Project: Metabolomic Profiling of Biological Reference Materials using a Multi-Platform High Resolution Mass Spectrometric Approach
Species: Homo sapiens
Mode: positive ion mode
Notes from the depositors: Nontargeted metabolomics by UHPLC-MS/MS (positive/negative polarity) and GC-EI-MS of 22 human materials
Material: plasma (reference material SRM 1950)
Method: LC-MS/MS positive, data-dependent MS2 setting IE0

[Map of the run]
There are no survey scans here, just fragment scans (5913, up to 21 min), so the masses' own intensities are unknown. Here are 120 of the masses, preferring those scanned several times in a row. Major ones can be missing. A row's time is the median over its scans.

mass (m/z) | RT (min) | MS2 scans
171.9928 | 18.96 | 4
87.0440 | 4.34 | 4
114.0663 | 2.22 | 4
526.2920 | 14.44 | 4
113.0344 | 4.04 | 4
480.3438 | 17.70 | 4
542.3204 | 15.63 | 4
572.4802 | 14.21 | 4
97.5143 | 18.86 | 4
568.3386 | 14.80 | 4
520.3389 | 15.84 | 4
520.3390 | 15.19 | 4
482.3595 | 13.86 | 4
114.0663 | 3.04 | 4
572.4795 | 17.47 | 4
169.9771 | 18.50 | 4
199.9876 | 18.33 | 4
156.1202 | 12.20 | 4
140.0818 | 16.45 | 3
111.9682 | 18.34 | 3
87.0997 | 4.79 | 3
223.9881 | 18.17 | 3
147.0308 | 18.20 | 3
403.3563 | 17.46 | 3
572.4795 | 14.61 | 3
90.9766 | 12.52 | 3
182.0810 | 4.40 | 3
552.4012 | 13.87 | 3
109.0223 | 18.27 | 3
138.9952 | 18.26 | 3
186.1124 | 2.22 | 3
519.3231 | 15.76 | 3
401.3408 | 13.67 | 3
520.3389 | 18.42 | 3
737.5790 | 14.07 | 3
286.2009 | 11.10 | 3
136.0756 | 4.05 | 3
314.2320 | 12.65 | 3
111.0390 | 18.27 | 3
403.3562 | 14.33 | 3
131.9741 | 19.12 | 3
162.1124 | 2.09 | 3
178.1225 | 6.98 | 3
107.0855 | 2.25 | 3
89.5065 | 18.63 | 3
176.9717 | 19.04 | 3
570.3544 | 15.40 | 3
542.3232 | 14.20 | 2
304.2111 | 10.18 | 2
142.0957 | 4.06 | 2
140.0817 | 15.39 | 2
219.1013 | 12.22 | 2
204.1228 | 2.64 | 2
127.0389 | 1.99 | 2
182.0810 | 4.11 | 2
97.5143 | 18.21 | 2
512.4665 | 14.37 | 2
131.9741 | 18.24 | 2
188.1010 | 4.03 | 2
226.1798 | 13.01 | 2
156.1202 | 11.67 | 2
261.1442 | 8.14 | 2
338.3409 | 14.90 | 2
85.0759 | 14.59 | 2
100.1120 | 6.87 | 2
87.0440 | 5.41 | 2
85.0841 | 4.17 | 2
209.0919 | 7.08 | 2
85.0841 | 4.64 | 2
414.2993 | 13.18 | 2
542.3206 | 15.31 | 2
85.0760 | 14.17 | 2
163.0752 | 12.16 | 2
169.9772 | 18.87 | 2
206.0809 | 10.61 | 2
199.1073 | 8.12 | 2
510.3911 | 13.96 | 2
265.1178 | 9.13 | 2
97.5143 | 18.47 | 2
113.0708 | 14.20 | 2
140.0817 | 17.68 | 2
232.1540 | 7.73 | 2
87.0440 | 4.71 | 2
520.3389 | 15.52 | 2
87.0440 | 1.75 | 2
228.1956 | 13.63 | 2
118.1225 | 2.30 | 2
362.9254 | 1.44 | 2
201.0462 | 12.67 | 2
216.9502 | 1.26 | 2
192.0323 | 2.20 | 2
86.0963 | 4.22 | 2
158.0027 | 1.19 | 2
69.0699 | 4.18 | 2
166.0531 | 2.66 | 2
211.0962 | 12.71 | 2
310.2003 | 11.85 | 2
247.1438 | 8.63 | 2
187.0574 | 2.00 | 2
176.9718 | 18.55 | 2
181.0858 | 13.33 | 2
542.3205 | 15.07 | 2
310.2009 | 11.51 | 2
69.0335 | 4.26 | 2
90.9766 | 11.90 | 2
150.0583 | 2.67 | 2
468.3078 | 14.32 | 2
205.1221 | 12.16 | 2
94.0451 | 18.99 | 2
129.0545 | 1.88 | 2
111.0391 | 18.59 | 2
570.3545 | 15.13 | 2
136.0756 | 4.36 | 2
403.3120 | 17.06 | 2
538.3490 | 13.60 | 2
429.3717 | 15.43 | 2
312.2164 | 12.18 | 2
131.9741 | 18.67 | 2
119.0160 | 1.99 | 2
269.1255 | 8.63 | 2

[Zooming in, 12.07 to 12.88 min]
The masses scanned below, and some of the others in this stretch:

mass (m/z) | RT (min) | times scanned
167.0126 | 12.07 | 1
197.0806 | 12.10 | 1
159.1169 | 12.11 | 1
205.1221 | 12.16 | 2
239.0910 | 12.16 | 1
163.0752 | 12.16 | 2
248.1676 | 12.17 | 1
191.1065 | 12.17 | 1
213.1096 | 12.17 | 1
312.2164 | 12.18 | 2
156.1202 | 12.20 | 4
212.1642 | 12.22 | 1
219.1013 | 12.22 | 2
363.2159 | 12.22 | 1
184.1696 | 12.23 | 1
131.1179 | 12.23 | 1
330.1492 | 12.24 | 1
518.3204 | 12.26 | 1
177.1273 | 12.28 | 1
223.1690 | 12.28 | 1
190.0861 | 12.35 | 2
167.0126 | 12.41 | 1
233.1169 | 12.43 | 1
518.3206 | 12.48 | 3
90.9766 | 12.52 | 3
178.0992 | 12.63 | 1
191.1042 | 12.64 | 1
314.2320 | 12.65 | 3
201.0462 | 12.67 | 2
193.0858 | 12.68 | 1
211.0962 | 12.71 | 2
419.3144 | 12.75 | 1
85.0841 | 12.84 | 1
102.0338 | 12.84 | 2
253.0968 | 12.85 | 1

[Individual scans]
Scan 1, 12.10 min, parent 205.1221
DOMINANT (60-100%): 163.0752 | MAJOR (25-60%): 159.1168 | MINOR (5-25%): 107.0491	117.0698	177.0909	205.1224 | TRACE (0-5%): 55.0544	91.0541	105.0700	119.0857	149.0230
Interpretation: Composition C13H17O2+; not identified further. (p = 1.00). Class: Phenylpropanoic acids.
Annotated peaks: 205.1224 C13H17O2+ precursor | 177.0909 C11H13O2+ | 163.0752 C10H11O2+ | 159.1168 C12H15+ | 119.0857 C9H11+ | 117.0698 C9H9+ | 107.0491 C7H7O+

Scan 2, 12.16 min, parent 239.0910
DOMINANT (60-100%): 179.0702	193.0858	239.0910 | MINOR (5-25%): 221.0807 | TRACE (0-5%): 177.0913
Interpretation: Composition C12H15O5+; not identified further. Possibly formed in the source. (p = 1.00).
Annotated peaks: 239.0910 C12H15O5+ precursor | 221.0807 C12H13O4+ | 193.0858 C11H13O3+ | 179.0702 C10H11O3+

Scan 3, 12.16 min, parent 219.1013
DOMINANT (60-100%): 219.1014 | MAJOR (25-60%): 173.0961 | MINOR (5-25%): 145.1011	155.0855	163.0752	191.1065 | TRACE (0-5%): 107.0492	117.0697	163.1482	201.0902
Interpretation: Composition C13H15O3+; not identified further. (p = 1.00). Class: Phenylpropanoic acids.
Annotated peaks: 219.1014 C13H15O3+ precursor | 191.1065 C12H15O2+ | 173.0961 C12H13O+ | 163.0752 C10H11O2+ | 155.0855 C12H11+ | 145.1011 C11H13+

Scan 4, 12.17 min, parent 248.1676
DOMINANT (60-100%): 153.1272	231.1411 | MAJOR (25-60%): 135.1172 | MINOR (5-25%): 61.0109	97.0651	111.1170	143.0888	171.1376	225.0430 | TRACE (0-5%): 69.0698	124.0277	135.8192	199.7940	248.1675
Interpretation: Tentative composition C12H26NO2S+. (p = 0.80).
Annotated peaks: 248.1675 C12H26NO2S+ precursor | 231.1411 C12H23O2S+ | 171.1376 C10H19O2+ | 153.1272 C10H17O+ | 143.0888 C8H15S+ | 135.1172 C10H15+ | 111.1170 C8H15+ | 97.0651 C6H9O+ | 69.0698 C5H9+ | 61.0109 C2H5S+

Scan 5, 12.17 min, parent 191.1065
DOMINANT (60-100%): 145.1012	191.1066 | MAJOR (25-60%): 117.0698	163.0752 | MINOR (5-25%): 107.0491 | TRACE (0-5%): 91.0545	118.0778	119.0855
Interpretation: Composition C12H15O2+; not identified further. Possibly formed in the source. (p = 1.00).
Annotated peaks: 191.1066 C12H15O2+ precursor | 163.0752 C10H11O2+ | 145.1012 C11H13+ | 117.0698 C9H9+ | 107.0491 C7H7O+

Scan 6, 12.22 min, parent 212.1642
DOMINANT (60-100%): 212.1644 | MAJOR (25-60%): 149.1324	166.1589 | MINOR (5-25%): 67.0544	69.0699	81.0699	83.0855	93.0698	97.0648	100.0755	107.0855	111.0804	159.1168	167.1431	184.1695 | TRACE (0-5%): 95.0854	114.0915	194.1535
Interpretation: Composition C12H22NO2+; not identified further. (p = 1.00).
Annotated peaks: 212.1644 C12H22NO2+ precursor | 194.1535 C12H20NO+ | 184.1695 C11H22NO+ | 167.1431 C11H19O+ | 166.1589 C11H20N+ | 159.1168 C12H15+ | 149.1324 C11H17+ | 114.0915 C6H12NO+ | 111.0804 C7H11O+ | 107.0855 C8H11+ | 100.0755 C5H10NO+ | 97.0648 C6H9O+ | 95.0854 C7H11+ | 93.0698 C7H9+ | 83.0855 C6H11+ | 81.0699 C6H9+ | 69.0699 C5H9+ | 67.0544 C5H7+
Chance of each structure: azacyclotridecane-2,13-dione, O=C1CCCCCCCCCCC(=O)N1 as [M+H]+ 0.16 | 12-amino-12-oxododecanoic acid, NC(=O)CCCCCCCCCCC(=O)O as [M+H-H2O]+ (in silico) 0.09 | not listed 0.75

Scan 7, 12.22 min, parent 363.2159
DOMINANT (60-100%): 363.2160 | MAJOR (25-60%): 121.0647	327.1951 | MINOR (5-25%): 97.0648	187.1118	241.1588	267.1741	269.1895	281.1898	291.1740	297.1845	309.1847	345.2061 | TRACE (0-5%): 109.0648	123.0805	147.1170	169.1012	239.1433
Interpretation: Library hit: Hydrocortisone; C21H30O5; [M+H]+; C(=O)(CO)C1(O)CCC2C3CCC4=CC(=O)CCC4(C)C3C(O)CC21C. Compound class: Steroids and steroid derivatives.
Annotated peaks: 363.2160 C21H31O5+ precursor | 345.2061 C21H29O4+ | 327.1951 C21H27O3+ | 309.1847 C21H25O2+ | 297.1845 C20H25O2+ | 291.1740 C21H23O+ | 281.1898 C20H25O+ | 269.1895 C19H25O+ | 267.1741 C19H23O+ | 241.1588 C17H21O+ | 187.1118 C13H15O+ | 169.1012 C13H13+ | 147.1170 C11H15+ | 123.0805 C8H11O+ | 121.0647 C8H9O+ | 109.0648 C7H9O+ | 97.0648 C6H9O+

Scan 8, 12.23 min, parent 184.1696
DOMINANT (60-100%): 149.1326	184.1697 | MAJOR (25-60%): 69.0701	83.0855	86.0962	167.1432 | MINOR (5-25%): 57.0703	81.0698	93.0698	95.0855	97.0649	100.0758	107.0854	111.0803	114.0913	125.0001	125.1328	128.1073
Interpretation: Composition C11H22NO+; not identified further. (p = 0.98).
Annotated peaks: 184.1697 C11H22NO+ precursor | 167.1432 C11H19O+ | 149.1326 C11H17+ | 128.1073 C7H14NO+ | 125.1328 C9H17+ | 114.0913 C6H12NO+ | 111.0803 C7H11O+ | 107.0854 C8H11+ | 100.0758 C5H10NO+ | 97.0649 C6H9O+ | 95.0855 C7H11+ | 93.0698 C7H9+ | 86.0962 C5H12N+ | 83.0855 C6H11+ | 81.0698 C6H9+ | 69.0701 C5H9+ | 57.0703 C4H9+

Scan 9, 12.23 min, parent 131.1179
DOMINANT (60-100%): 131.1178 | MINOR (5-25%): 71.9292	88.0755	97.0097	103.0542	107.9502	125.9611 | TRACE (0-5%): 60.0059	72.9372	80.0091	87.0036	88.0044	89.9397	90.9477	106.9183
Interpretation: Composition C6H15N2O+; not identified further.

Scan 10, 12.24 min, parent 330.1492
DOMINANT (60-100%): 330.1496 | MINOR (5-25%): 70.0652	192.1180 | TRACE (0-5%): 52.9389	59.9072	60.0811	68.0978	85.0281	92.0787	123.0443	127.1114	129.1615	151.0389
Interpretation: [M+H]+ of C19H20FNO3, probably Paroxetine, Fc1ccc(C2CCNCC2COc2ccc3c(c2)OCO3)cc1. (p = 0.89). Class: Piperidines.
Annotated peaks: 330.1496 C19H21FNO3+ precursor | 192.1180 C12H15FN+ | 151.0389 C8H7O3+ | 127.1114 C8H15O+ | 85.0281 C4H5O2+ | 70.0652 C4H8N+ | 60.0811 C3H10N+
Chance of each structure for C19H20FNO3 [M+H]+: Paroxetine, Fc1ccc(C2CCNCC2COc2ccc3c(c2)OCO3)cc1 0.89 | not listed 0.11

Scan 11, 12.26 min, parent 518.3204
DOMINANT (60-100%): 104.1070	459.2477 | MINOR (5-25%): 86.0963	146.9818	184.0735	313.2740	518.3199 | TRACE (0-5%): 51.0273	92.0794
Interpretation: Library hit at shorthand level: LPC 16:0 | C24H50NO7P | [M+Na]+. (lysophosphatidylcholine).
Annotated peaks: 518.3199 C24H50NNaO7P+ precursor | 459.2477 C21H41NaO7P+ | 313.2740 C19H37O3+ | 146.9818 C2H5NaO4P+ | 104.1070 C5H14NO+ | 86.0963 C5H12N+

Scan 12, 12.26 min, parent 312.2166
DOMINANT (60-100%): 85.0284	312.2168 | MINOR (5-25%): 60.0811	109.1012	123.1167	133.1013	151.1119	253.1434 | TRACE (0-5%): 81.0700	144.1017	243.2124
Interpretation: acylcarnitine; CAR 10:2; C17H29NO4; [M+H]+. Double-bond position and branching are not determined.
Annotated peaks: 312.2168 C17H30NO4+ precursor | 253.1434 C14H21O4+ | 151.1119 C10H15O+ | 133.1013 C10H13+ | 123.1167 C9H15+ | 109.1012 C8H13+ | 85.0284 C4H5O2+ | 81.0700 C6H9+ | 60.0811 C3H10N+

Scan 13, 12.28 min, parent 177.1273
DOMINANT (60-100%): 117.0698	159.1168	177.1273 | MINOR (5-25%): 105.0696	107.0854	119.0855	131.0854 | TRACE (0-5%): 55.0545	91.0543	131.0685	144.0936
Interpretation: Composition C12H17O+; not identified further. (p = 1.00).
Annotated peaks: 177.1273 C12H17O+ precursor | 159.1168 C12H15+ | 131.0854 C10H11+ | 119.0855 C9H11+ | 117.0698 C9H9+ | 107.0854 C8H11+ | 105.0696 C8H9+ | 91.0543 C7H7+

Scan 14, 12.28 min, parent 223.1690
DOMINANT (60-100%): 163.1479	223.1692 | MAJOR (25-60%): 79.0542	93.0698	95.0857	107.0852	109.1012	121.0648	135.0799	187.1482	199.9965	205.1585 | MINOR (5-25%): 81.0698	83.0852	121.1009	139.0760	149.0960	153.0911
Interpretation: Composition C14H23O2+; not identified further. (p = 1.00).
Annotated peaks: 223.1692 C14H23O2+ precursor | 205.1585 C14H21O+ | 187.1482 C14H19+ | 163.1479 C12H19+ | 153.0911 C9H13O2+ | 149.0960 C10H13O+ | 139.0760 C8H11O2+ | 135.0799 C9H11O+ | 121.1009 C9H13+ | 121.0648 C8H9O+ | 109.1012 C8H13+ | 107.0852 C8H11+ | 95.0857 C7H11+ | 93.0698 C7H9+ | 83.0852 C6H11+ | 81.0698 C6H9+ | 79.0542 C6H7+

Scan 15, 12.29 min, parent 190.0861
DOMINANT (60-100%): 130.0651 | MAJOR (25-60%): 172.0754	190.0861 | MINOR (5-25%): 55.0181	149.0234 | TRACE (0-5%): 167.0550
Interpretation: C11H12NO2+; most likely C11H11NO2 as [M+H]+. No structure assigned. (p = 0.98). Class: Indoles and derivatives.
Annotated peaks: 190.0861 C11H12NO2+ precursor | 172.0754 C11H10NO+ | 130.0651 C9H8N+ | 55.0181 C3H3O+
Chance of each structure for C11H11NO2 [M+H]+: Indole-3-propionic acid, O=C(O)CCc1c[nH]c2ccccc12 0.44 | not listed 0.56

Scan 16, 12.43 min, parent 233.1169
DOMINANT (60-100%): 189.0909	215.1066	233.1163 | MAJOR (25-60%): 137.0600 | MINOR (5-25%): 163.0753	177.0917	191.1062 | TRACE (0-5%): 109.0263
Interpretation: Composition C14H17O3+; not identified further. (p = 1.00).
Annotated peaks: 233.1163 C14H17O3+ precursor | 215.1066 C14H15O2+ | 191.1062 C12H15O2+ | 189.0909 C12H13O2+ | 177.0917 C11H13O2+ | 163.0753 C10H11O2+ | 137.0600 C8H9O2+
Chance of each structure for C14H18O4 [M+H-H2O]+: delta-CEHC, Cc1cc(O)cc2c1OC(C)(CCC(=O)O)CC2 0.15 | not listed 0.85

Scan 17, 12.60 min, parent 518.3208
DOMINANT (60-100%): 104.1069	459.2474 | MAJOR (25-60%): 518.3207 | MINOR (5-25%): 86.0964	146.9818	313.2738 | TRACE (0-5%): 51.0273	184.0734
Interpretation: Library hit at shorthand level: LPC 16:0 | C24H50NO7P | [M+Na]+. Class: lysophosphatidylcholine.
Annotated peaks: 518.3207 C24H50NNaO7P+ precursor | 459.2474 C21H41NaO7P+ | 313.2738 C19H37O3+ | 146.9818 C2H5NaO4P+ | 104.1069 C5H14NO+ | 86.0964 C5H12N+

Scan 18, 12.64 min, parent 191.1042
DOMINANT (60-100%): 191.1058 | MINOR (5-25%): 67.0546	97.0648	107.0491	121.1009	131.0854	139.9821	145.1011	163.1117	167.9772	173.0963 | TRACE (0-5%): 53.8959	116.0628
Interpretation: Low-mass fragments fit 121.1009 C9H13+, 97.0648 C6H9O+, 67.0546 C5H7+.

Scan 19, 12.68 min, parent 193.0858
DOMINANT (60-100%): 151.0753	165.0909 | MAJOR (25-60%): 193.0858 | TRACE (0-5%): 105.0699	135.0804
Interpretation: Composition C11H13O3+; not identified further. (p = 1.00). Class: Phenylpropanoic acids.
Annotated peaks: 193.0858 C11H13O3+ precursor | 165.0909 C10H13O2+ | 151.0753 C9H11O2+

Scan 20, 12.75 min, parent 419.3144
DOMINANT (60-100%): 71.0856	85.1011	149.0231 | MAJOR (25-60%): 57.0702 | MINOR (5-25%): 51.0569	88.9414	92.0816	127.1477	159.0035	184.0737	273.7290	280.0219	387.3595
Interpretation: C26H43O4+; most likely C26H42O4 as [M+H]+. No structure assigned. (p = 0.95). Class: Benzene and substituted derivatives.
Annotated peaks: 149.0231 C8H5O3+ | 127.1477 C9H19+ | 85.1011 C6H13+ | 71.0856 C5H11+ | 57.0702 C4H9+

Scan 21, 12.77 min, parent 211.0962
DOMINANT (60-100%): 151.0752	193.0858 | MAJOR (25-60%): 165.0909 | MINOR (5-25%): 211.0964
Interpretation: [M+H]+ of C11H14O4; a weak lead is 3-(3,5-dimethoxyphenyl)propanoic acid, COc1cc(CCC(=O)O)cc(OC)c1 or something close to it. (p = 0.50). Class: Phenylpropanoic acids.
Annotated peaks: 211.0964 C11H15O4+ precursor | 193.0858 C11H13O3+ | 165.0909 C10H13O2+ | 151.0752 C9H11O2+
Chance of each structure for C11H14O4 [M+H]+: 3-(3,5-dimethoxyphenyl)propanoic acid, COc1cc(CCC(=O)O)cc(OC)c1 0.38 | not listed 0.62

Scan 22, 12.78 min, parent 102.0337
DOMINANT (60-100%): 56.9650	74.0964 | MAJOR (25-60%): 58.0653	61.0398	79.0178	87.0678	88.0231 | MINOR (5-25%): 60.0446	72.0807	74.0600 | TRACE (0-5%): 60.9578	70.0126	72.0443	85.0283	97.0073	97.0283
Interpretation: Unassigned.

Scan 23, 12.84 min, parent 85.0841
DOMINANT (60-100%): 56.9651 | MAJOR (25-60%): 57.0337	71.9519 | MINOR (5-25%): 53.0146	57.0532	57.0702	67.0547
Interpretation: Composition C5H10N+; not identified further. What was isolated is the M+1 isotope of that ion.

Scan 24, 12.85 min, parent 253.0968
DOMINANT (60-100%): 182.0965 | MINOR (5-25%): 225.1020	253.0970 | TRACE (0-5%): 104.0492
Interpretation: [M+H]+ of C15H12N2O2, probably phenytoin, O=C1NC(=O)C(c2ccccc2)(c2ccccc2)N1. (p = 0.74). Class: Azolidines.
Annotated peaks: 253.0970 C15H13N2O2+ precursor | 225.1020 C14H13N2O+ | 182.0965 C13H12N+
Chance of each structure for C15H12N2O2 [M+H]+: phenytoin, O=C1NC(=O)C(c2ccccc2)(c2ccccc2)N1 0.74 | 5-imino-4,4-diphenyl-1,3-oxazolidin-2-one, N=C1OC(=O)NC1(c1ccccc1)c1ccccc1 0.07 | 5,5-diphenylpyrazolidine-3,4-dione, O=C1NNC(c2ccccc2)(c2ccccc2)C1=O 0.06 | 6,6-diphenyl-4H-1,3,4-oxadiazin-5-one, O=C1NN=COC1(c1ccccc1)c1ccccc1 0.04 | not listed 0.09

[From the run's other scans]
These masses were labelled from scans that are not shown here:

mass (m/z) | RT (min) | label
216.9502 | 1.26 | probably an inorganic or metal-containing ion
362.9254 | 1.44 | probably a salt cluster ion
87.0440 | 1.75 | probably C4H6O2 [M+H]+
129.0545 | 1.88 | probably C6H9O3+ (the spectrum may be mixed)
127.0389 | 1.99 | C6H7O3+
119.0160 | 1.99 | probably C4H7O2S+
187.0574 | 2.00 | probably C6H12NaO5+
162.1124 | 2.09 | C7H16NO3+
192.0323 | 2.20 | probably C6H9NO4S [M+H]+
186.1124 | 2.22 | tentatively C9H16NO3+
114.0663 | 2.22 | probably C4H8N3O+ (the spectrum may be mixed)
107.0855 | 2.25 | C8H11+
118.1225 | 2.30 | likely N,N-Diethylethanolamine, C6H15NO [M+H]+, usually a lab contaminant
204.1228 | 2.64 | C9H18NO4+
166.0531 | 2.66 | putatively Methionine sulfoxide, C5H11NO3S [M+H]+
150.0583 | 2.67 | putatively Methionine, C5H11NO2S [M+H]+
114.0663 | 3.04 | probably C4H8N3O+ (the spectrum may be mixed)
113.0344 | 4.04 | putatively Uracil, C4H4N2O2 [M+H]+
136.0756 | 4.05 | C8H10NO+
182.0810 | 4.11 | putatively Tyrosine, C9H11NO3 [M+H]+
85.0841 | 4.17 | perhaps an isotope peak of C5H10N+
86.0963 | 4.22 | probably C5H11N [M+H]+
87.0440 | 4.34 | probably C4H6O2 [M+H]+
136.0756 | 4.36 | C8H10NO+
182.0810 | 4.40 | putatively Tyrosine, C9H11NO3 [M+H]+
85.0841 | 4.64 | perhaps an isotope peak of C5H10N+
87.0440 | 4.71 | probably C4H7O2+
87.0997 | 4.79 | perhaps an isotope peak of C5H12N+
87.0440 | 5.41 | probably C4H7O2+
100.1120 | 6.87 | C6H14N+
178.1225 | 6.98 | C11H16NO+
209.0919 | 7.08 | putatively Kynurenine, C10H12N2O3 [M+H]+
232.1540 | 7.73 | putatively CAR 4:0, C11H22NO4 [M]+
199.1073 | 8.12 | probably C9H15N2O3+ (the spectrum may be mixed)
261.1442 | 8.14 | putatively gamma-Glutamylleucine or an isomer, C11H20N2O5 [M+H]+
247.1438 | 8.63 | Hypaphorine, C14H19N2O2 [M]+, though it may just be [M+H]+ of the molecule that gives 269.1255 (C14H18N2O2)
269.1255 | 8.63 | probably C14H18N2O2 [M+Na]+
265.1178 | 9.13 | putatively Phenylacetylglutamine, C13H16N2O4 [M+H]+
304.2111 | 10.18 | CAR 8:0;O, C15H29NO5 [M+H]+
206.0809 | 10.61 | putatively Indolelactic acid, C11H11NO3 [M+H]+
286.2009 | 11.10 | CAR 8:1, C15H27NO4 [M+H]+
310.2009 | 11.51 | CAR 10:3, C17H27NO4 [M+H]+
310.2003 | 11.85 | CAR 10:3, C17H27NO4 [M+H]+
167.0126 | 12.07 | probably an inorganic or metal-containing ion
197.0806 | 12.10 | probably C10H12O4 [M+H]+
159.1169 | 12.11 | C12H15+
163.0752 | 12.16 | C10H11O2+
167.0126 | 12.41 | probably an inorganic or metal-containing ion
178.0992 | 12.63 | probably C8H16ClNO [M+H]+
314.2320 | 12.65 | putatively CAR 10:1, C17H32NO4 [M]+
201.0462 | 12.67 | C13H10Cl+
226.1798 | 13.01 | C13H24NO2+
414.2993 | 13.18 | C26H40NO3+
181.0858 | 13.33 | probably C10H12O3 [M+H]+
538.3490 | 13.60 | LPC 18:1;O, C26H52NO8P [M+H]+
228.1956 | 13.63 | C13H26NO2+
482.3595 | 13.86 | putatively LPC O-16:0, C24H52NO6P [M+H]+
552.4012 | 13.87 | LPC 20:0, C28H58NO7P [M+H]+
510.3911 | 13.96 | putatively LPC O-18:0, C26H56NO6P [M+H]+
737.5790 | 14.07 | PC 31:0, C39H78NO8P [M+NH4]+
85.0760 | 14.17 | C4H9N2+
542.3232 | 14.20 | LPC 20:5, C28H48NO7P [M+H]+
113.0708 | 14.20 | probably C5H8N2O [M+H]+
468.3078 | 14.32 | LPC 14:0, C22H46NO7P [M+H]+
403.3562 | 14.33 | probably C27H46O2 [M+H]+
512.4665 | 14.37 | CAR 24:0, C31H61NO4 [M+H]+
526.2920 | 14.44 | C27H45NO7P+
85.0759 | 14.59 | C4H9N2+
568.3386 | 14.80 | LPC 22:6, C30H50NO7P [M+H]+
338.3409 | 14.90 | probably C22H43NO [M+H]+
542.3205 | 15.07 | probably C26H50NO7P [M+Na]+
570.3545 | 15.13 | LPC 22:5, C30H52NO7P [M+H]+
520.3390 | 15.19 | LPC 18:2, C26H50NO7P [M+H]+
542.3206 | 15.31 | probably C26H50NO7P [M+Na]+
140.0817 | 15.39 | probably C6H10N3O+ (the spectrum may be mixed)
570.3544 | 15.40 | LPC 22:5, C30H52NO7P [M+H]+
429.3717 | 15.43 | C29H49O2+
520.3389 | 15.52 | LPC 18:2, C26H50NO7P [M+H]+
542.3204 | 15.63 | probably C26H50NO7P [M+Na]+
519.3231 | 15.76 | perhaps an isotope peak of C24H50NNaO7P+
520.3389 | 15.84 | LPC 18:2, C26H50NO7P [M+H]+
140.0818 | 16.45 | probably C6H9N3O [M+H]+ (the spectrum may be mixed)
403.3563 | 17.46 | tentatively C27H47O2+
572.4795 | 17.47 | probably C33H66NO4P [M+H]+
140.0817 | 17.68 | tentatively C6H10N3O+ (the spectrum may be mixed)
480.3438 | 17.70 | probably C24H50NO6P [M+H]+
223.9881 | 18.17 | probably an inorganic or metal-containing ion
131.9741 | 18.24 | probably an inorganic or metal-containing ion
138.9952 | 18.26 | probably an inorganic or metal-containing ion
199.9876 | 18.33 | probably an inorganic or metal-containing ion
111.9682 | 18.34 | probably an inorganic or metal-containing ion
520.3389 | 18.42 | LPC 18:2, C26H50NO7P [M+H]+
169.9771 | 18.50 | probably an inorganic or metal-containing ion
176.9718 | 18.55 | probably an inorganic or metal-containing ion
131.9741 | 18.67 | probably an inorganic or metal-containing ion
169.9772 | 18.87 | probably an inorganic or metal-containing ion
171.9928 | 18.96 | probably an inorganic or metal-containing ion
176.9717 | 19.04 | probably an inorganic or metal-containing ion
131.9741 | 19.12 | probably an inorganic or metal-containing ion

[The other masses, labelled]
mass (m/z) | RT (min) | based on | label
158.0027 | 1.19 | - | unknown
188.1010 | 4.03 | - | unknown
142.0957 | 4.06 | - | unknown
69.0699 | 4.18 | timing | probably [M+H-NH3]+ of the molecule that gives 86.0963 (C5H11N)
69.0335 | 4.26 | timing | probably [M+H-H2O]+ of the molecule that gives 87.0440 (C4H6O2)
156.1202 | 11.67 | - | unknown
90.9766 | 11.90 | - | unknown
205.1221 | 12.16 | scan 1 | C13H17O2+
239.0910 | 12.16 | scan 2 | C12H15O5+
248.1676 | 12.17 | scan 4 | tentatively C12H26NO2S+
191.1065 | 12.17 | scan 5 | C12H15O2+
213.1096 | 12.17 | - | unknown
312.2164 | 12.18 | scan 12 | CAR 10:2, C17H29NO4 [M+H]+
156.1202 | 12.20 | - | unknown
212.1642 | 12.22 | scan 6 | C12H22NO2+
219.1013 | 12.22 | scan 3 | C13H15O3+
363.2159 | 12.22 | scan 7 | putatively Hydrocortisone, C21H30O5 [M+H]+
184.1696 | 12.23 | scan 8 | C11H22NO+
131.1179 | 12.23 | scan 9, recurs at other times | probably C6H15N2O+ (perhaps background, or a peak's tail)
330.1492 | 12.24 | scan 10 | likely Paroxetine, C19H20FNO3 [M+H]+
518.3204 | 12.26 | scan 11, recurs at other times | putatively LPC 16:0, C24H50NO7P [M+Na]+ (perhaps background, or a peak's tail)
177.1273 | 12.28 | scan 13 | C12H17O+
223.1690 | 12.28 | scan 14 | C14H23O2+
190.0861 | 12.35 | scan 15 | probably C11H11NO2 [M+H]+
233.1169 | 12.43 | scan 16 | C14H17O3+
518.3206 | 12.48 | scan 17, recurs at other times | putatively LPC 16:0, C24H50NO7P [M+Na]+ (perhaps background, or a peak's tail)
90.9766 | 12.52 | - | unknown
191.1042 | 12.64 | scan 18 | unknown
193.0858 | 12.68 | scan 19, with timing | probably [M+H-H2O]+ of the molecule that gives 211.0962 (tentatively 3-(3,5-dimethoxyphenyl)propanoic acid or an isomer)
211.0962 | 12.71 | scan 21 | tentatively 3-(3,5-dimethoxyphenyl)propanoic acid or an isomer, C11H14O4 [M+H]+
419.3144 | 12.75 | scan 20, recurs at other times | probably C26H42O4 [M+H]+ (perhaps background, or a peak's tail)
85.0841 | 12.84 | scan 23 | perhaps an isotope peak of C5H10N+
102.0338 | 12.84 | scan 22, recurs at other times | unknown (perhaps background, or a peak's tail)
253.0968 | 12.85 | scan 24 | likely phenytoin, C15H12N2O2 [M+H]+
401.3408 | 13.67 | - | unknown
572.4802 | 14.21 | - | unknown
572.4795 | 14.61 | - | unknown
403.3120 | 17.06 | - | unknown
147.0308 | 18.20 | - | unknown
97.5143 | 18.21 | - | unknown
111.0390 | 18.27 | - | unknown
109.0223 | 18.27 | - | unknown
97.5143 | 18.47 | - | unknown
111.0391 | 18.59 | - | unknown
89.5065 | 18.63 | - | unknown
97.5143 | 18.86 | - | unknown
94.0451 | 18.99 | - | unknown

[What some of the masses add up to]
- At 4.22 min, 2 masses probably come from one molecule, C5H11N: 86.0963 [M+H]+ and 69.0699 [M+H-NH3]+.
- At 4.34 min, 2 masses probably come from one molecule, C4H6O2: 87.0440 [M+H]+ and 69.0335 [M+H-H2O]+.
- At 12.71 min, 2 masses probably come from one molecule, tentatively 3-(3,5-dimethoxyphenyl)propanoic acid or an isomer (C11H14O4): 211.0962 [M+H]+ and 193.0858 [M+H-H2O]+.